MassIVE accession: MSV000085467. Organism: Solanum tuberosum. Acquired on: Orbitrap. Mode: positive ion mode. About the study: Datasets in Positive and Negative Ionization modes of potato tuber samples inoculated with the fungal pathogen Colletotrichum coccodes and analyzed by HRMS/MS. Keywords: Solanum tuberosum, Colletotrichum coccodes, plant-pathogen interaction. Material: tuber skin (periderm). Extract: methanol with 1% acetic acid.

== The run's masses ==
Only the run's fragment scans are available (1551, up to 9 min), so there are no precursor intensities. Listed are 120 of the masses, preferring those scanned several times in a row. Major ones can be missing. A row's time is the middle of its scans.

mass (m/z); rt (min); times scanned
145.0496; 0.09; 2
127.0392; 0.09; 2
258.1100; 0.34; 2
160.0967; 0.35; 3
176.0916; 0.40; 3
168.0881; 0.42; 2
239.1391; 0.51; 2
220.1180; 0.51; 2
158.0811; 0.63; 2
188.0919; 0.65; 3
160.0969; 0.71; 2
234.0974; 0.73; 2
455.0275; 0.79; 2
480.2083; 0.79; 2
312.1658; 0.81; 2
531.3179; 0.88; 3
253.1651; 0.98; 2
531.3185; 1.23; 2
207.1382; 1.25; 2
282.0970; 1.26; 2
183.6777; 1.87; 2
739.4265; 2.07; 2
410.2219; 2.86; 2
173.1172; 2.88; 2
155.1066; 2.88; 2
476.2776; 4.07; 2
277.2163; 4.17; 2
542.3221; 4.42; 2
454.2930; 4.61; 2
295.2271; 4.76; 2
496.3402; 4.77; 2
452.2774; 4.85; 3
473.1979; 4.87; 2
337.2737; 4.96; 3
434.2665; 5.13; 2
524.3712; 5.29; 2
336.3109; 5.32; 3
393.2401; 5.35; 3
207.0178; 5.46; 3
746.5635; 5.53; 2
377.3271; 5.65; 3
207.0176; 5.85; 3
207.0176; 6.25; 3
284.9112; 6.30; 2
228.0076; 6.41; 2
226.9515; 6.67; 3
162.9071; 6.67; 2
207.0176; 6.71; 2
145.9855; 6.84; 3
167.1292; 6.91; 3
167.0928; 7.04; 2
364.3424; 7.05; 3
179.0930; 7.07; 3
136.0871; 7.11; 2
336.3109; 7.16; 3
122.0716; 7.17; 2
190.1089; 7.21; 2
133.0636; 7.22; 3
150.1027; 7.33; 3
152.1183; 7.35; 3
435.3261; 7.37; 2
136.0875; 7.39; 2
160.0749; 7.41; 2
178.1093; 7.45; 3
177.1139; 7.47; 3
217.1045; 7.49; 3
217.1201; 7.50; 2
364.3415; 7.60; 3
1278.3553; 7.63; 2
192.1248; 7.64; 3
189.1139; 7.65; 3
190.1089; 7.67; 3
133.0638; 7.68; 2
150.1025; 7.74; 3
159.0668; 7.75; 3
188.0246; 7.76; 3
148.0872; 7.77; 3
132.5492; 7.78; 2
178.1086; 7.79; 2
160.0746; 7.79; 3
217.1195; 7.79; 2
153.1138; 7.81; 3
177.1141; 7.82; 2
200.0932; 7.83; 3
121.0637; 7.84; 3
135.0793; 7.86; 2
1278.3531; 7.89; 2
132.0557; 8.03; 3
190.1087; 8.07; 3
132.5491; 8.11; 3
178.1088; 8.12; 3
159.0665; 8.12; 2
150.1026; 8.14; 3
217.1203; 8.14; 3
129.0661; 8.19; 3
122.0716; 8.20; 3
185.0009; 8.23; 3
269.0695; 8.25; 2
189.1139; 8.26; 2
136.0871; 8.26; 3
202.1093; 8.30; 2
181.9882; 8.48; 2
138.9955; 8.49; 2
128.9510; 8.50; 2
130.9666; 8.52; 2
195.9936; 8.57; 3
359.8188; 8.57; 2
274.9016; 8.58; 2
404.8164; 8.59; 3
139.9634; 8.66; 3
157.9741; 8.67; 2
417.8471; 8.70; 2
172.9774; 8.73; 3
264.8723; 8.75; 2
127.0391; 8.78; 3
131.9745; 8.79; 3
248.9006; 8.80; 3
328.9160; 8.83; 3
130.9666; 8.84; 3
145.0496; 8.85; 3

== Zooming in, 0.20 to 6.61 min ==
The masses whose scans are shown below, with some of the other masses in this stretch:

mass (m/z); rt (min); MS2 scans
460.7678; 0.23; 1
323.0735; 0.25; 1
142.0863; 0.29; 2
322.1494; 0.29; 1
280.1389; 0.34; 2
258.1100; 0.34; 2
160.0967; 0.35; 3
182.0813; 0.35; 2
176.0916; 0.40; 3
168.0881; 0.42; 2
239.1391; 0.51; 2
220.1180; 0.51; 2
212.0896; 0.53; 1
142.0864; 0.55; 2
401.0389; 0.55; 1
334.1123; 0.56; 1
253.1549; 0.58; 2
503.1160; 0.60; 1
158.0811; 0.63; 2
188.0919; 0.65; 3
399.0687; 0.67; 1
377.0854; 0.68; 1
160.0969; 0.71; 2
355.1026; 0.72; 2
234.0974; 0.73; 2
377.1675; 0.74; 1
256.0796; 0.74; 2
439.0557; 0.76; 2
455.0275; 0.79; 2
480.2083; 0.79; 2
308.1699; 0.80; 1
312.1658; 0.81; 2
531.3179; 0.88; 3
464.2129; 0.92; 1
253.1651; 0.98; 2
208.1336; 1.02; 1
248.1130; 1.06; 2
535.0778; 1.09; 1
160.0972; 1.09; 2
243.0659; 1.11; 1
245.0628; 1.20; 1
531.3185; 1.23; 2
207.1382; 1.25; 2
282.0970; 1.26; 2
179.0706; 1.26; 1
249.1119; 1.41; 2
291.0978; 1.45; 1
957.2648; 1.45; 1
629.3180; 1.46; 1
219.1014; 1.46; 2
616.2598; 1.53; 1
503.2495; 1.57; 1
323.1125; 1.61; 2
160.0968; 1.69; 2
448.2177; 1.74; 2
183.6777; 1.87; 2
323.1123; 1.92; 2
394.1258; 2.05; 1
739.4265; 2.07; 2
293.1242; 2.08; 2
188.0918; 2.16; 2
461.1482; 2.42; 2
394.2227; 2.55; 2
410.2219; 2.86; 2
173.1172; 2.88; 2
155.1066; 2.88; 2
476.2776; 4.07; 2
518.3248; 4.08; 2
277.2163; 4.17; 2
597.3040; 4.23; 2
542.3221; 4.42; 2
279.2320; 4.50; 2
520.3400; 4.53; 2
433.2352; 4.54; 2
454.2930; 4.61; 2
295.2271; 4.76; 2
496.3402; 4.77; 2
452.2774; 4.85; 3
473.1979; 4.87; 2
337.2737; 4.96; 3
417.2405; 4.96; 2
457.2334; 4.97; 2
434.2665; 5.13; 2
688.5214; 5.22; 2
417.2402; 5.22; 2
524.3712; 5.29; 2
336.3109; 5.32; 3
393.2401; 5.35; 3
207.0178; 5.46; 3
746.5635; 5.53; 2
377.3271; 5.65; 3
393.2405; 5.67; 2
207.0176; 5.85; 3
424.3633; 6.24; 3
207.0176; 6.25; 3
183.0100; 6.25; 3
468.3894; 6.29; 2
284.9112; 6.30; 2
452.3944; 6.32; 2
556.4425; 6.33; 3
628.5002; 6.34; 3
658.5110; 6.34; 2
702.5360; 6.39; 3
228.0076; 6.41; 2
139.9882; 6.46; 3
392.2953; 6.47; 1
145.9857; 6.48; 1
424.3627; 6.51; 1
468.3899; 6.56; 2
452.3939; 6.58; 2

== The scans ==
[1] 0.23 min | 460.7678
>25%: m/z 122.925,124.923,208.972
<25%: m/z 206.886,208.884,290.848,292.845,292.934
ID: Likely inorganic or metal-containing ion.

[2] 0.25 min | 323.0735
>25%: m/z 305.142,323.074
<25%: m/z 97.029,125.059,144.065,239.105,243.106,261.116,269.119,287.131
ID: Low-mass fragments fit 144.065 C6H10NO3+, 97.029 C5H5O2+. Formula: undetermined. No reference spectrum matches.

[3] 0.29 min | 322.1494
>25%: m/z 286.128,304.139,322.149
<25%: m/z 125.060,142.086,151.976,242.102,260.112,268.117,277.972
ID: Tentative composition C13H24NO8+.
Peak formulas, by exact mass:
- 322.149 C13H24NO8+ (precursor)
- 304.139 C13H22NO7+ (loss of H2O)
- 286.128 C13H20NO6+ (loss of 2 H2O)
- 242.102 C11H16NO5+
- 142.086 C7H12NO2+
- 125.060 C7H9O2+

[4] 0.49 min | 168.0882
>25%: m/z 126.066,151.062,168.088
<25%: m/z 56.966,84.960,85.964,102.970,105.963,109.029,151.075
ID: [M+H]+ of C6H9N5O; best candidate, uncertain: 2-(4-methyl-6-oxo-1H-pyrimidin-2-yl)guanidine, Cc1cc(=O)[nH]c(N=C(N)N)n1.
Peak formulas, by exact mass:
- 168.088 C6H10N5O+ (precursor)
- 151.062 C6H7N4O+ (loss of NH3)
- 126.066 C5H8N3O+ (loss of CH2N2)
Ranked candidates for C6H9N5O [M+H]+:
- 55% 2-(4-methyl-6-oxo-1H-pyrimidin-2-yl)guanidine, Cc1cc(=O)[nH]c(N=C(N)N)n1
- 3% 2-amino-5,6,7,8-tetrahydro-3H-pteridin-4-one, Nc1nc2c(c(=O)[nH]1)NCCN2
- 42% something else

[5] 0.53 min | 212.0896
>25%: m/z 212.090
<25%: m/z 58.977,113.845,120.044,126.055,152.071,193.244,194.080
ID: Tentative composition C8H15NNaO4+.
Peak formulas, by exact mass:
- 212.090 C8H15NNaO4+ (precursor)
- 152.071 C8H10NO2+
- 126.055 C6H8NO2+
- 120.044 C7H6NO+

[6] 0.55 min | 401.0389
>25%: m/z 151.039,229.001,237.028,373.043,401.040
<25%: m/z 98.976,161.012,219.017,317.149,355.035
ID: Likely metal adduct ion.

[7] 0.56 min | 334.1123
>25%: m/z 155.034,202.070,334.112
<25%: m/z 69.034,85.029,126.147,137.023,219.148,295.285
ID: Tentatively N2,N2-Dimethylguanosine, CN(C)c1nc2c(ncn2C2OC(CO)C(O)C2O)c(=O)[nH]1 or a related isomer (C12H17N5O5, [M+Na]+).
Peak formulas, by exact mass:
- 334.112 C12H17N5NaO5+ (precursor)
- 137.023 C7H5O3+
- 85.029 C4H5O2+
Ranked candidates for C12H17N5O5 [M+Na]+:
- 39% N2,N2-Dimethylguanosine, CN(C)c1nc2c(ncn2C2OC(CO)C(O)C2O)c(=O)[nH]1
- 61% something else

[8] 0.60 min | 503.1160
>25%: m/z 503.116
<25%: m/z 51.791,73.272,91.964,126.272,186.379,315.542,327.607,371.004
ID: Tentative composition C19H28KO13+. This ion alone may not settle the call.

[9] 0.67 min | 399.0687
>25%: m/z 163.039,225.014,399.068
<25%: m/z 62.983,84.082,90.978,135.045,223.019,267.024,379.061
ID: Low-mass fragments fit 84.082 C5H10N+. Possible markers: 84.082 (lysine or pipecolate immonium). Ranked ion formulas (unconfirmed): C15H15N2O11+, score 0.22. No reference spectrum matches.

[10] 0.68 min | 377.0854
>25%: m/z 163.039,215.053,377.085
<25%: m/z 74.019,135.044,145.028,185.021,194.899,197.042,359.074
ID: Putatively Chlorogenic Acid (C16H18O9, [M+Na]+): O=C(C=Cc1ccc(O)c(O)c1)OC1CC(O)(C(=O)O)CC(O)C1O.
Peak formulas, by exact mass:
- 377.085 C16H18NaO9+ (precursor)
- 359.074 C16H16NaO8+ (loss of H2O)
- 215.053 C7H12NaO6+
- 197.042 C7H10NaO5+
- 185.021 C9H6NaO3+
- 163.039 C9H7O3+ caffeoyl acylium

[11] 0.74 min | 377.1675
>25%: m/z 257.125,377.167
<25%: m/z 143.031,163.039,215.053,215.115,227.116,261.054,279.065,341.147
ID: Ion C17H26N2NaO6+, likely [M+Na]+ of C17H26N2O6; structure open.
Peak formulas, by exact mass:
- 377.167 C17H26N2NaO6+ (precursor)
- 257.125 C12H19NO5+•
- 215.053 C7H12NaO6+
- 163.039 C9H7O3+

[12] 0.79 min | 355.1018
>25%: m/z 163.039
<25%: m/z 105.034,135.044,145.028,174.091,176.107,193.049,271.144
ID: Elutes with scan 10, and together they fit one molecule, C16H18O9, as [M+Na]+ there and [M+H]+ here. [M+H]+ of C16H18O9; best candidate, uncertain: Chlorogenic Acid, O=C(C=Cc1ccc(O)c(O)c1)OC1CC(O)(C(=O)O)CC(O)C1O.
Peak formulas, by exact mass:
- 193.049 C10H9O4+
- 163.039 C9H7O3+
- 145.028 C9H5O2+
- 135.044 C8H7O2+
- 105.034 C7H5O+
Ranked candidates for C16H18O9 [M+H]+:
- 52% Chlorogenic Acid, O=C(C=Cc1ccc(O)c(O)c1)OC1CC(O)(C(=O)O)CC(O)C1O
- 10% Cryptochlorogenic acid, O=C(C=Cc1ccc(O)c(O)c1)OC1C(O)CC(O)(C(=O)O)CC1O
- 8% 1-Caffeoylquinic acid, O=C(C=Cc1ccc(O)c(O)c1)OC1(C(=O)O)CC(O)C(O)C(O)C1
- 5% 3-O-caffeoyl-2-(2-propyl)-2-hydroxybutanedioic acid, CC(C)C(O)(C(=O)O)C(OC(=O)C=Cc1ccc(O)c(O)c1)C(=O)O
- 4% O=C(C=Cc1ccc(O)c(O)c1)OC(=O)C1(O)CC(O)C(O)C(O)C1
- 21% something else

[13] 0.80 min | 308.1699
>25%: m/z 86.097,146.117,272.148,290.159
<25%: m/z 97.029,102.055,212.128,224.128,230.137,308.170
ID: Ion C13H26NO7+, likely [M+H]+ of C13H25NO7; structure open.

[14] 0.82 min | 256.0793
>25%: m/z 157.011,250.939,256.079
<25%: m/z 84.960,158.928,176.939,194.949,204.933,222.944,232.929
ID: Ion C9H15NNaO6+, likely [M+Na]+ of C9H15NO6; structure open.

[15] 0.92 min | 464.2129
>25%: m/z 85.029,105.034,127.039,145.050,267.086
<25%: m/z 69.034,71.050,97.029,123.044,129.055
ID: Tentatively Phenethyl sophoroside, OCC1OC(OC2C(OCCc3ccccc3)OC(CO)C(O)C2O)C(O)C(O)C1O or a related isomer (C20H30O11, [M+NH4]+).
Peak formulas, by exact mass:
- 145.050 C6H9O4+
- 129.055 C6H9O3+
- 127.039 C6H7O3+
- 123.044 C7H7O2+
- 105.034 C7H5O+
- 97.029 C5H5O2+
- 85.029 C4H5O2+
- 71.050 C4H7O+
- 69.034 C4H5O+

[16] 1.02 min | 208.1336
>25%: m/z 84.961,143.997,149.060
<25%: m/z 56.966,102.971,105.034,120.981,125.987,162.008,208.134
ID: Tentative composition C12H18NO2+. Much of the strong signal is not assigned to this ion.

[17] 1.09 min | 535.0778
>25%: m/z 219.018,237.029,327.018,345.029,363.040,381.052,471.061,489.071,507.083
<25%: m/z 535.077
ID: Mass differences fit CO to 507.083, CH2O2 + H2O to 471.061. Formula: undetermined. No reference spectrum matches.

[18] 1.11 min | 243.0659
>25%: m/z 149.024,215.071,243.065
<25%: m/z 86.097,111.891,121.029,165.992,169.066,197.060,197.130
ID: Ion C14H11O4+, likely [M+H]+ of C14H10O4; structure open.
Peak formulas, by exact mass:
- 243.065 C14H11O4+ (precursor)
- 215.071 C13H11O3+ (loss of CO)
- 197.060 C13H9O2+ (loss of CH2O2)
- 149.024 C8H5O3+ (loss of C6H6O)
- 121.029 C7H5O2+
Ranked candidates for C14H10O4 [M+H]+:
- 22% 6-hydroxy-3-(4-hydroxyphenyl)-3H-1-benzofuran-2-one, O=C1Oc2cc(O)ccc2C1c1ccc(O)cc1
- 78% something else

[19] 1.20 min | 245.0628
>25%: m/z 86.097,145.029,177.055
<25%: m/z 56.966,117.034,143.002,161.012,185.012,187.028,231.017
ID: Formula: undetermined. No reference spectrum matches.

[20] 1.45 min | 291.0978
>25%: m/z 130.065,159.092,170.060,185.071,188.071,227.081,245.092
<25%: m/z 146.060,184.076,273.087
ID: [M+H]+ of C14H14N2O5; best candidate, uncertain: Malonyltryptophan, O=C(O)CC(=O)NC(Cc1c[nH]c2ccccc12)C(=O)O.
Peak formulas, by exact mass:
- 273.087 C14H13N2O4+ (loss of H2O)
- 245.092 C13H13N2O3+ (loss of CH2O2)
- 227.081 C13H11N2O2+ (loss of CH2O2 + H2O)
- 188.071 C11H10NO2+
- 185.071 C11H9N2O+
- 184.076 C12H10NO+
- 170.060 C11H8NO+
- 159.092 C10H11N2+
- 146.060 C9H8NO+
- 130.065 C9H8N+
Ranked candidates for C14H14N2O5 [M+H]+:
- 68% Malonyltryptophan, O=C(O)CC(=O)NC(Cc1c[nH]c2ccccc12)C(=O)O
- 32% something else

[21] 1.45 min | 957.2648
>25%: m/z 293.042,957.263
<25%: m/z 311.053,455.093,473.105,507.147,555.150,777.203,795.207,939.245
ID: Tentative composition C43H50NaO23+. This ion alone may not settle the call.
Peak formulas, by exact mass:
- 957.263 C43H50NaO23+ (precursor)
- 777.203 C37H38NaO17+
- 473.105 C21H22NaO11+
- 311.053 C15H12NaO6+
- 293.042 C15H10NaO5+

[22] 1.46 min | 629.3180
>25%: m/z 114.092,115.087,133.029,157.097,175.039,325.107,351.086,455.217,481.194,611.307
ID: Mass differences fit H2O to 611.307. Low-mass fragments fit 115.087 C5H11N2O+, 114.092 C6H12NO+. Ranked ion formulas (unconfirmed): C32H45N4O9+, score 0.27. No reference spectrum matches.

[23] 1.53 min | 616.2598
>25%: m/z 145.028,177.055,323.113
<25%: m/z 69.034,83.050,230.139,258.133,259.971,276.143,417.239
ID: Ion C28H42NO14+, likely [M+H]+ of C28H41NO14; structure open.
Peak formulas, by exact mass:
- 323.113 C16H19O7+
- 258.133 C12H20NO5+
- 230.139 C11H20NO4+
- 177.055 C10H9O3+
- 145.028 C9H5O2+
- 83.050 C5H7O+
- 69.034 C4H5O+

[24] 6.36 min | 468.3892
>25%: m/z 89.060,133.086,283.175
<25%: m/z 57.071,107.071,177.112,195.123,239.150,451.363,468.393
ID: Ion C24H54NO7+, likely [M+NH4]+ of C24H50O7; structure open. Class: Organooxygen compounds.
Peak formulas, by exact mass:
- 468.393 C24H54NO7+ (precursor)
- 451.363 C24H51O7+ (loss of NH3)
- 283.175 C12H27O7+
Ranked candidates for C24H50O7 [M+NH4]+:
- 38% Hexaethylene glycol monododecyl ether, CCCCCCCCCCCCOCCOCCOCCOCCOCCOCCO
- 5% CCCCCCCCCCC(C)OCCOCCOCCOCCOCCOCCO (in silico)
- 57% something else

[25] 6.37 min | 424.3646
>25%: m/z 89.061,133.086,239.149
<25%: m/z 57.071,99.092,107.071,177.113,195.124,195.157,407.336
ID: Likely Laureth-5, CCCCCCCCCCCCOCCOCCOCCOCCOCCO or a close isomer (C22H46O6, [M+NH4]+).
Peak formulas, by exact mass:
- 407.336 C22H47O6+ (loss of NH3)
- 239.149 C10H23O6+
- 195.124 C8H19O5+
- 107.071 C4H11O3+
- 57.071 C4H9+
Ranked candidates for C22H46O6 [M+NH4]+:
- 48% Laureth-5, CCCCCCCCCCCCOCCOCCOCCOCCOCCO
- 17% CCCCCCCCCCC(C)OCCOCCOCCOCCOCCO
- 9% CCCCCCCCCC(CC)OCCOCCOCCOCCOCCO
- 4% CCCCCCCC(CCCC)OCCOCCOCCOCCOCCO
- 22% something else

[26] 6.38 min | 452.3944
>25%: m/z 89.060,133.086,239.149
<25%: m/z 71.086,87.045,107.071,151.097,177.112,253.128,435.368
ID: Likely CCCCCCCCCCCCCCOCCOCCOCCOCCOCCO or a close isomer (C24H50O6, [M+NH4]+).
Peak formulas, by exact mass:
- 435.368 C24H51O6+ (loss of NH3)
- 239.149 C10H23O6+
- 107.071 C4H11O3+
- 71.086 C5H11+

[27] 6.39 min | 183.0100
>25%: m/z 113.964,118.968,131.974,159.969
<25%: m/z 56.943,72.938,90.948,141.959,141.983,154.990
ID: Likely inorganic or metal-containing ion.

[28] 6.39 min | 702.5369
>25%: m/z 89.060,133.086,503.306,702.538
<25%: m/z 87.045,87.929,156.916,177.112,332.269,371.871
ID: Ion C35H76NO12+, likely [M+NH4]+ of C35H72O12; structure open.
Peak formulas, by exact mass:
- 702.538 C35H76NO12+ (precursor)
- 503.306 C22H47O12+
- 177.112 C8H17O4+
- 133.086 C6H13O3+
- 89.060 C4H9O2+
- 87.045 C4H7O2+
Ranked candidates for C35H72O12 [M+NH4]+:
- 46% CCCCCCCCCCCCCOCCOCCOCCOCCOCCOCCOCCOCCOCCOCCOCCO
- 4% CC(C)CCCCCCCCCCOCCOCCOCCOCCOCCOCCOCCOCCOCCOCCOCCO
- 50% something else

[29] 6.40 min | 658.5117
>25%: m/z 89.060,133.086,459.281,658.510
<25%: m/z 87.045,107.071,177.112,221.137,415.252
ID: Ion C33H72NO11+, likely [M+NH4]+ of C33H68O11; structure open.
Peak formulas, by exact mass:
- 658.510 C33H72NO11+ (precursor)
- 459.281 C20H43O11+
- 177.112 C8H17O4+
- 133.086 C6H13O3+
- 89.060 C4H9O2+
- 87.045 C4H7O2+
Ranked candidates for C33H68O11 [M+NH4]+:
- 23% C13-Alcohol-10-ethoxylate, CCCCCCCCCCCCCOCCOCCOCCOCCOCCOCCOCCOCCOCCOCCO
- 20% CCCCCCCCCCCC(C)OCCOCCOCCOCCOCCOCCOCCOCCOCCOCCO
- 5% CC(C)CCCCCCCCCCOCCOCCOCCOCCOCCOCCOCCOCCOCCOCCO
- 52% something else

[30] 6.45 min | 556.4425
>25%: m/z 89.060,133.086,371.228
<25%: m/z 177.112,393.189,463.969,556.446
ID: Likely Octaethylene glycol monododecyl ether, CCCCCCCCCCCCOCCOCCOCCOCCOCCOCCOCCOCCO or a close isomer (C28H58O9, [M+NH4]+).
Peak formulas, by exact mass:
- 556.446 C28H62NO9+ (precursor)
- 371.228 C16H35O9+
- 177.112 C8H17O4+
- 133.086 C6H13O3+
- 89.060 C4H9O2+

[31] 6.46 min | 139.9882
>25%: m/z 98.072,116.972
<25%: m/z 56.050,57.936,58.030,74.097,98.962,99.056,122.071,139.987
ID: Likely inorganic or metal-containing ion. This scan alone may not settle the call.

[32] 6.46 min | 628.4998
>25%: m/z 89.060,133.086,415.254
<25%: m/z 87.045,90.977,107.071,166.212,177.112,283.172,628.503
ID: Tentatively CCCCCCCCCCCCCCOCCOCCOCCOCCOCCOCCOCCOCCOCCO or a related isomer (C32H66O10, [M+NH4]+).
Peak formulas, by exact mass:
- 628.503 C32H70NO10+ (precursor)
- 415.254 C18H39O10+
- 177.112 C8H17O4+
- 133.086 C6H13O3+
- 89.060 C4H9O2+
- 87.045 C4H7O2+

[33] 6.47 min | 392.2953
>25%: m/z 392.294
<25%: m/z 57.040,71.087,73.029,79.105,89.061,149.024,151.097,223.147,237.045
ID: Low-mass fragments fit 89.061 C4H9O2+, 73.029 C3H5O2+. Possible markers: 89.061 (polyethylene glycol unit). Formula: undetermined. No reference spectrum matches.

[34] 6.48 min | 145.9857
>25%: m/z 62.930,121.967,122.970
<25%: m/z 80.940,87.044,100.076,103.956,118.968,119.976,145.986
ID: Likely inorganic or metal-containing ion.

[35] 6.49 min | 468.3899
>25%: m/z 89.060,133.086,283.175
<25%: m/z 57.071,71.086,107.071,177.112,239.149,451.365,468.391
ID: Ion C24H54NO7+, likely [M+NH4]+ of C24H50O7; structure open.
Peak formulas, by exact mass:
- 468.391 C24H54NO7+ (precursor)
- 451.365 C24H51O7+ (loss of NH3)
- 283.175 C12H27O7+
- 239.149 C10H23O6+
Ranked candidates for C24H50O7 [M+NH4]+:
- 38% Hexaethylene glycol monododecyl ether, CCCCCCCCCCCCOCCOCCOCCOCCOCCOCCO
- 5% CCCCCCCCCCC(C)OCCOCCOCCOCCOCCOCCO (in silico)
- 57% something else

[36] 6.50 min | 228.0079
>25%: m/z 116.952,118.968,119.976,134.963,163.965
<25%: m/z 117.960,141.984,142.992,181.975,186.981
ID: Likely inorganic or metal-containing ion.

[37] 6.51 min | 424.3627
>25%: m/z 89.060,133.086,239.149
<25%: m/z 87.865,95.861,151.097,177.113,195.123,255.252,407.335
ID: Tentatively Laureth-5, CCCCCCCCCCCCOCCOCCOCCOCCOCCO or a related isomer (C22H46O6, [M+NH4]+).
Peak formulas, by exact mass:
- 239.149 C10H23O6+
- 195.123 C8H19O5+
- 151.097 C6H15O4+

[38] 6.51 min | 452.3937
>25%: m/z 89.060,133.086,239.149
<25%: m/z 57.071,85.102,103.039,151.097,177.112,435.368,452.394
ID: Likely CCCCCCCCCCCCCCOCCOCCOCCOCCOCCO or a close isomer (C24H50O6, [M+NH4]+).
Peak formulas, by exact mass:
- 452.394 C24H54NO6+ (precursor)
- 435.368 C24H51O6+ (loss of NH3)
- 239.149 C10H23O6+

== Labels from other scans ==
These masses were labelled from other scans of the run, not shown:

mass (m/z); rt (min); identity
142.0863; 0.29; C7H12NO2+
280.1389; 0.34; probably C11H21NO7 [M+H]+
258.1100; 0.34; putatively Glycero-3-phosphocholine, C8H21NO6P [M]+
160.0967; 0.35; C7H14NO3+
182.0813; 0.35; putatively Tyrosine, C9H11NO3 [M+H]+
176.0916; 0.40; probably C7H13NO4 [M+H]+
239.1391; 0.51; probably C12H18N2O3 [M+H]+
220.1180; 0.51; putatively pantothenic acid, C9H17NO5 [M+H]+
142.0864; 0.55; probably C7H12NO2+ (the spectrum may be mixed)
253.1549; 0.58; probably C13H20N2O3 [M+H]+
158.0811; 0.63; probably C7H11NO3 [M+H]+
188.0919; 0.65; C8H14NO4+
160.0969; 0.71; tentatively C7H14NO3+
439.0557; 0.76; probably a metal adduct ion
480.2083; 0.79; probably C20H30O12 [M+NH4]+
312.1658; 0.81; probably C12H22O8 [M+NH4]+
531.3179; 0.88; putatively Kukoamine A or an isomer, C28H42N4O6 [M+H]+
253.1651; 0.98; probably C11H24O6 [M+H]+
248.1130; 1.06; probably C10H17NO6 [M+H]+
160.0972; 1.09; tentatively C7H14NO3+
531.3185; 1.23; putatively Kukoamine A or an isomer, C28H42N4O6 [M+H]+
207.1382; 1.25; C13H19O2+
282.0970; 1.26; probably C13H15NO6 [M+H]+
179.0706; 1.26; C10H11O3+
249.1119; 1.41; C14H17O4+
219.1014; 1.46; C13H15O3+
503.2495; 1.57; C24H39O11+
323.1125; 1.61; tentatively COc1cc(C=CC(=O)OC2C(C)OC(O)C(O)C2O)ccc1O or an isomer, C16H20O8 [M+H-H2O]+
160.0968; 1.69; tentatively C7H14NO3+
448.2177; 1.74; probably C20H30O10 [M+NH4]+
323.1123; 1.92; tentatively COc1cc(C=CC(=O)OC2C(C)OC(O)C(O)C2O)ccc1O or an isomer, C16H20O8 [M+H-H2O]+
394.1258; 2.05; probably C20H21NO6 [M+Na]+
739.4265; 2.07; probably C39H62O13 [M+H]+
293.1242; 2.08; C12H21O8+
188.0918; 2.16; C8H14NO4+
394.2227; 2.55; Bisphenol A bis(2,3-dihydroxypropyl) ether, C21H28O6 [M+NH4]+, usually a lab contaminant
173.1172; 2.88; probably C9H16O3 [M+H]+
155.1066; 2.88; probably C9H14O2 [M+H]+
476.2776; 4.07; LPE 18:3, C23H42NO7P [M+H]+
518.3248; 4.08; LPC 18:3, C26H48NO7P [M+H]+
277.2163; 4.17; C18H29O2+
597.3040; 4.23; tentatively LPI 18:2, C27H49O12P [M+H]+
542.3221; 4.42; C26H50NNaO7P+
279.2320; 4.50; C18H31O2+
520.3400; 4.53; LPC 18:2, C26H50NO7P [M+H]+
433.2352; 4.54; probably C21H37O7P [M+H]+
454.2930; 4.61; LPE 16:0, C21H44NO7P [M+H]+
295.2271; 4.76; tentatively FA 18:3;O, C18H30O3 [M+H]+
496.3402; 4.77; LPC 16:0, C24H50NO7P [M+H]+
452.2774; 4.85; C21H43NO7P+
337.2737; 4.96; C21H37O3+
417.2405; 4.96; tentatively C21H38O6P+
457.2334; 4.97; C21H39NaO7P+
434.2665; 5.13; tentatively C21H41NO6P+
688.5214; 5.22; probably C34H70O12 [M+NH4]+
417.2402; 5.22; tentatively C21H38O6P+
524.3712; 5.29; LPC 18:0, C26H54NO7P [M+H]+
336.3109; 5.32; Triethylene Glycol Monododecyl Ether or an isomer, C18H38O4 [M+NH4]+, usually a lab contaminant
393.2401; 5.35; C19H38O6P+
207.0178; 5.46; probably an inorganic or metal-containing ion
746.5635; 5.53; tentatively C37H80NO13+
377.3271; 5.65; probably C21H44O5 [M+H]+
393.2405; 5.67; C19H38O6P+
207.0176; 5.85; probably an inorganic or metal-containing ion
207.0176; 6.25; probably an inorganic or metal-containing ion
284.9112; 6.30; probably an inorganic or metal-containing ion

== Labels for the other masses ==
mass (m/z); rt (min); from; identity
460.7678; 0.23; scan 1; probably an inorganic or metal-containing ion
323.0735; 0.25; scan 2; unlabelled
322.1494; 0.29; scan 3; tentatively C13H24NO8+
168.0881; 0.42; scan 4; tentatively 2-(4-methyl-6-oxo-1H-pyrimidin-2-yl)guanidine, C6H9N5O [M+H]+
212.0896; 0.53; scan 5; tentatively C8H15NNaO4+
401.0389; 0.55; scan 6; probably a metal adduct ion
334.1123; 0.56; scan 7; tentatively N2,N2-Dimethylguanosine or an isomer, C12H17N5O5 [M+Na]+
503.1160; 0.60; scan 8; tentatively C19H28KO13+
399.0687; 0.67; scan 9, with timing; probably [M+2Na-H]+ of the molecule that gives 377.0854 (putatively Chlorogenic Acid)
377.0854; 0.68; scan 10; putatively Chlorogenic Acid, C16H18O9 [M+Na]+
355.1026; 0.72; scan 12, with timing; probably [M+H]+ of the molecule that gives 377.0854 (putatively Chlorogenic Acid)
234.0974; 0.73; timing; probably [M+H]+ of the molecule that gives 256.0796 (C9H15NO6)
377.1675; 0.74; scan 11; probably C17H26N2O6 [M+Na]+
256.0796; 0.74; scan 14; probably C9H15NO6 [M+Na]+
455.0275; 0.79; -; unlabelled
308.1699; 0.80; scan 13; probably C13H25NO7 [M+H]+
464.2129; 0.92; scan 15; tentatively Phenethyl sophoroside or an isomer, C20H30O11 [M+NH4]+
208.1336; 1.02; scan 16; tentatively C12H18NO2+ (the spectrum may be mixed)
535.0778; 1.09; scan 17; unlabelled
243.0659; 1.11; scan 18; probably C14H10O4 [M+H]+
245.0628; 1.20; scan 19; unlabelled
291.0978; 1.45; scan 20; tentatively Malonyltryptophan, C14H14N2O5 [M+H]+
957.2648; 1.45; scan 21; tentatively C43H50NaO23+
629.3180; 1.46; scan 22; unlabelled
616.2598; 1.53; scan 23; probably C28H41NO14 [M+H]+
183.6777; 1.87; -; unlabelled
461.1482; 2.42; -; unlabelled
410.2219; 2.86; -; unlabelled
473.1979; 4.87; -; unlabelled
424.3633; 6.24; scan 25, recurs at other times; likely Laureth-5 or an isomer, C22H46O6 [M+NH4]+, usually a lab contaminant (perhaps background, or a peak's tail)
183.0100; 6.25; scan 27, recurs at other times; probably an inorganic or metal-containing ion (perhaps background, or a peak's tail)
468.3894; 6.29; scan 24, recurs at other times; probably C24H50O7 [M+NH4]+ (perhaps background, or a peak's tail)
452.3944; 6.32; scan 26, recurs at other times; likely CCCCCCCCCCCCCCOCCOCCOCCOCCOCCO or an isomer, C24H50O6 [M+NH4]+, usually a lab contaminant (perhaps background, or a peak's tail)
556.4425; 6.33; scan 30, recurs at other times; likely Octaethylene glycol monododecyl ether or an isomer, C28H58O9 [M+NH4]+, usually a lab contaminant (perhaps background, or a peak's tail)
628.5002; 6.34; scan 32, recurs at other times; tentatively CCCCCCCCCCCCCCOCCOCCOCCOCCOCCOCCOCCOCCOCCO or an isomer, C32H66O10 [M+NH4]+, usually a lab contaminant (perhaps background, or a peak's tail)
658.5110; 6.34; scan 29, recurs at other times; probably C33H68O11 [M+NH4]+ (perhaps background, or a peak's tail)
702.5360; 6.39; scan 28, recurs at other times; probably C35H72O12 [M+NH4]+ (perhaps background, or a peak's tail)
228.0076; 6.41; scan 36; probably an inorganic or metal-containing ion
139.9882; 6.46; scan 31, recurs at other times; probably an inorganic or metal-containing ion (perhaps background, or a peak's tail)
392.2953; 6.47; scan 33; unlabelled
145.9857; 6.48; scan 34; probably an inorganic or metal-containing ion
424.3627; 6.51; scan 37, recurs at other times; tentatively Laureth-5 or an isomer, C22H46O6 [M+NH4]+, usually a lab contaminant (perhaps background, or a peak's tail)
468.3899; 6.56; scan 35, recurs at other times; probably C24H50O7 [M+NH4]+ (perhaps background, or a peak's tail)
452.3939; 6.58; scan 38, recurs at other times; likely CCCCCCCCCCCCCCOCCOCCOCCOCCOCCO or an isomer, C24H50O6 [M+NH4]+, usually a lab contaminant (perhaps background, or a peak's tail)

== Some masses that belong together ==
- At 0.68 min, 3 masses probably come from one molecule, putatively Chlorogenic Acid (C16H18O9): 377.0854 [M+Na]+, 355.1026 [M+H]+ and 399.0687 [M+2Na-H]+.
- At 0.74 min, 2 masses probably come from one molecule, C9H15NO6: 256.0796 [M+Na]+ and 234.0974 [M+H]+.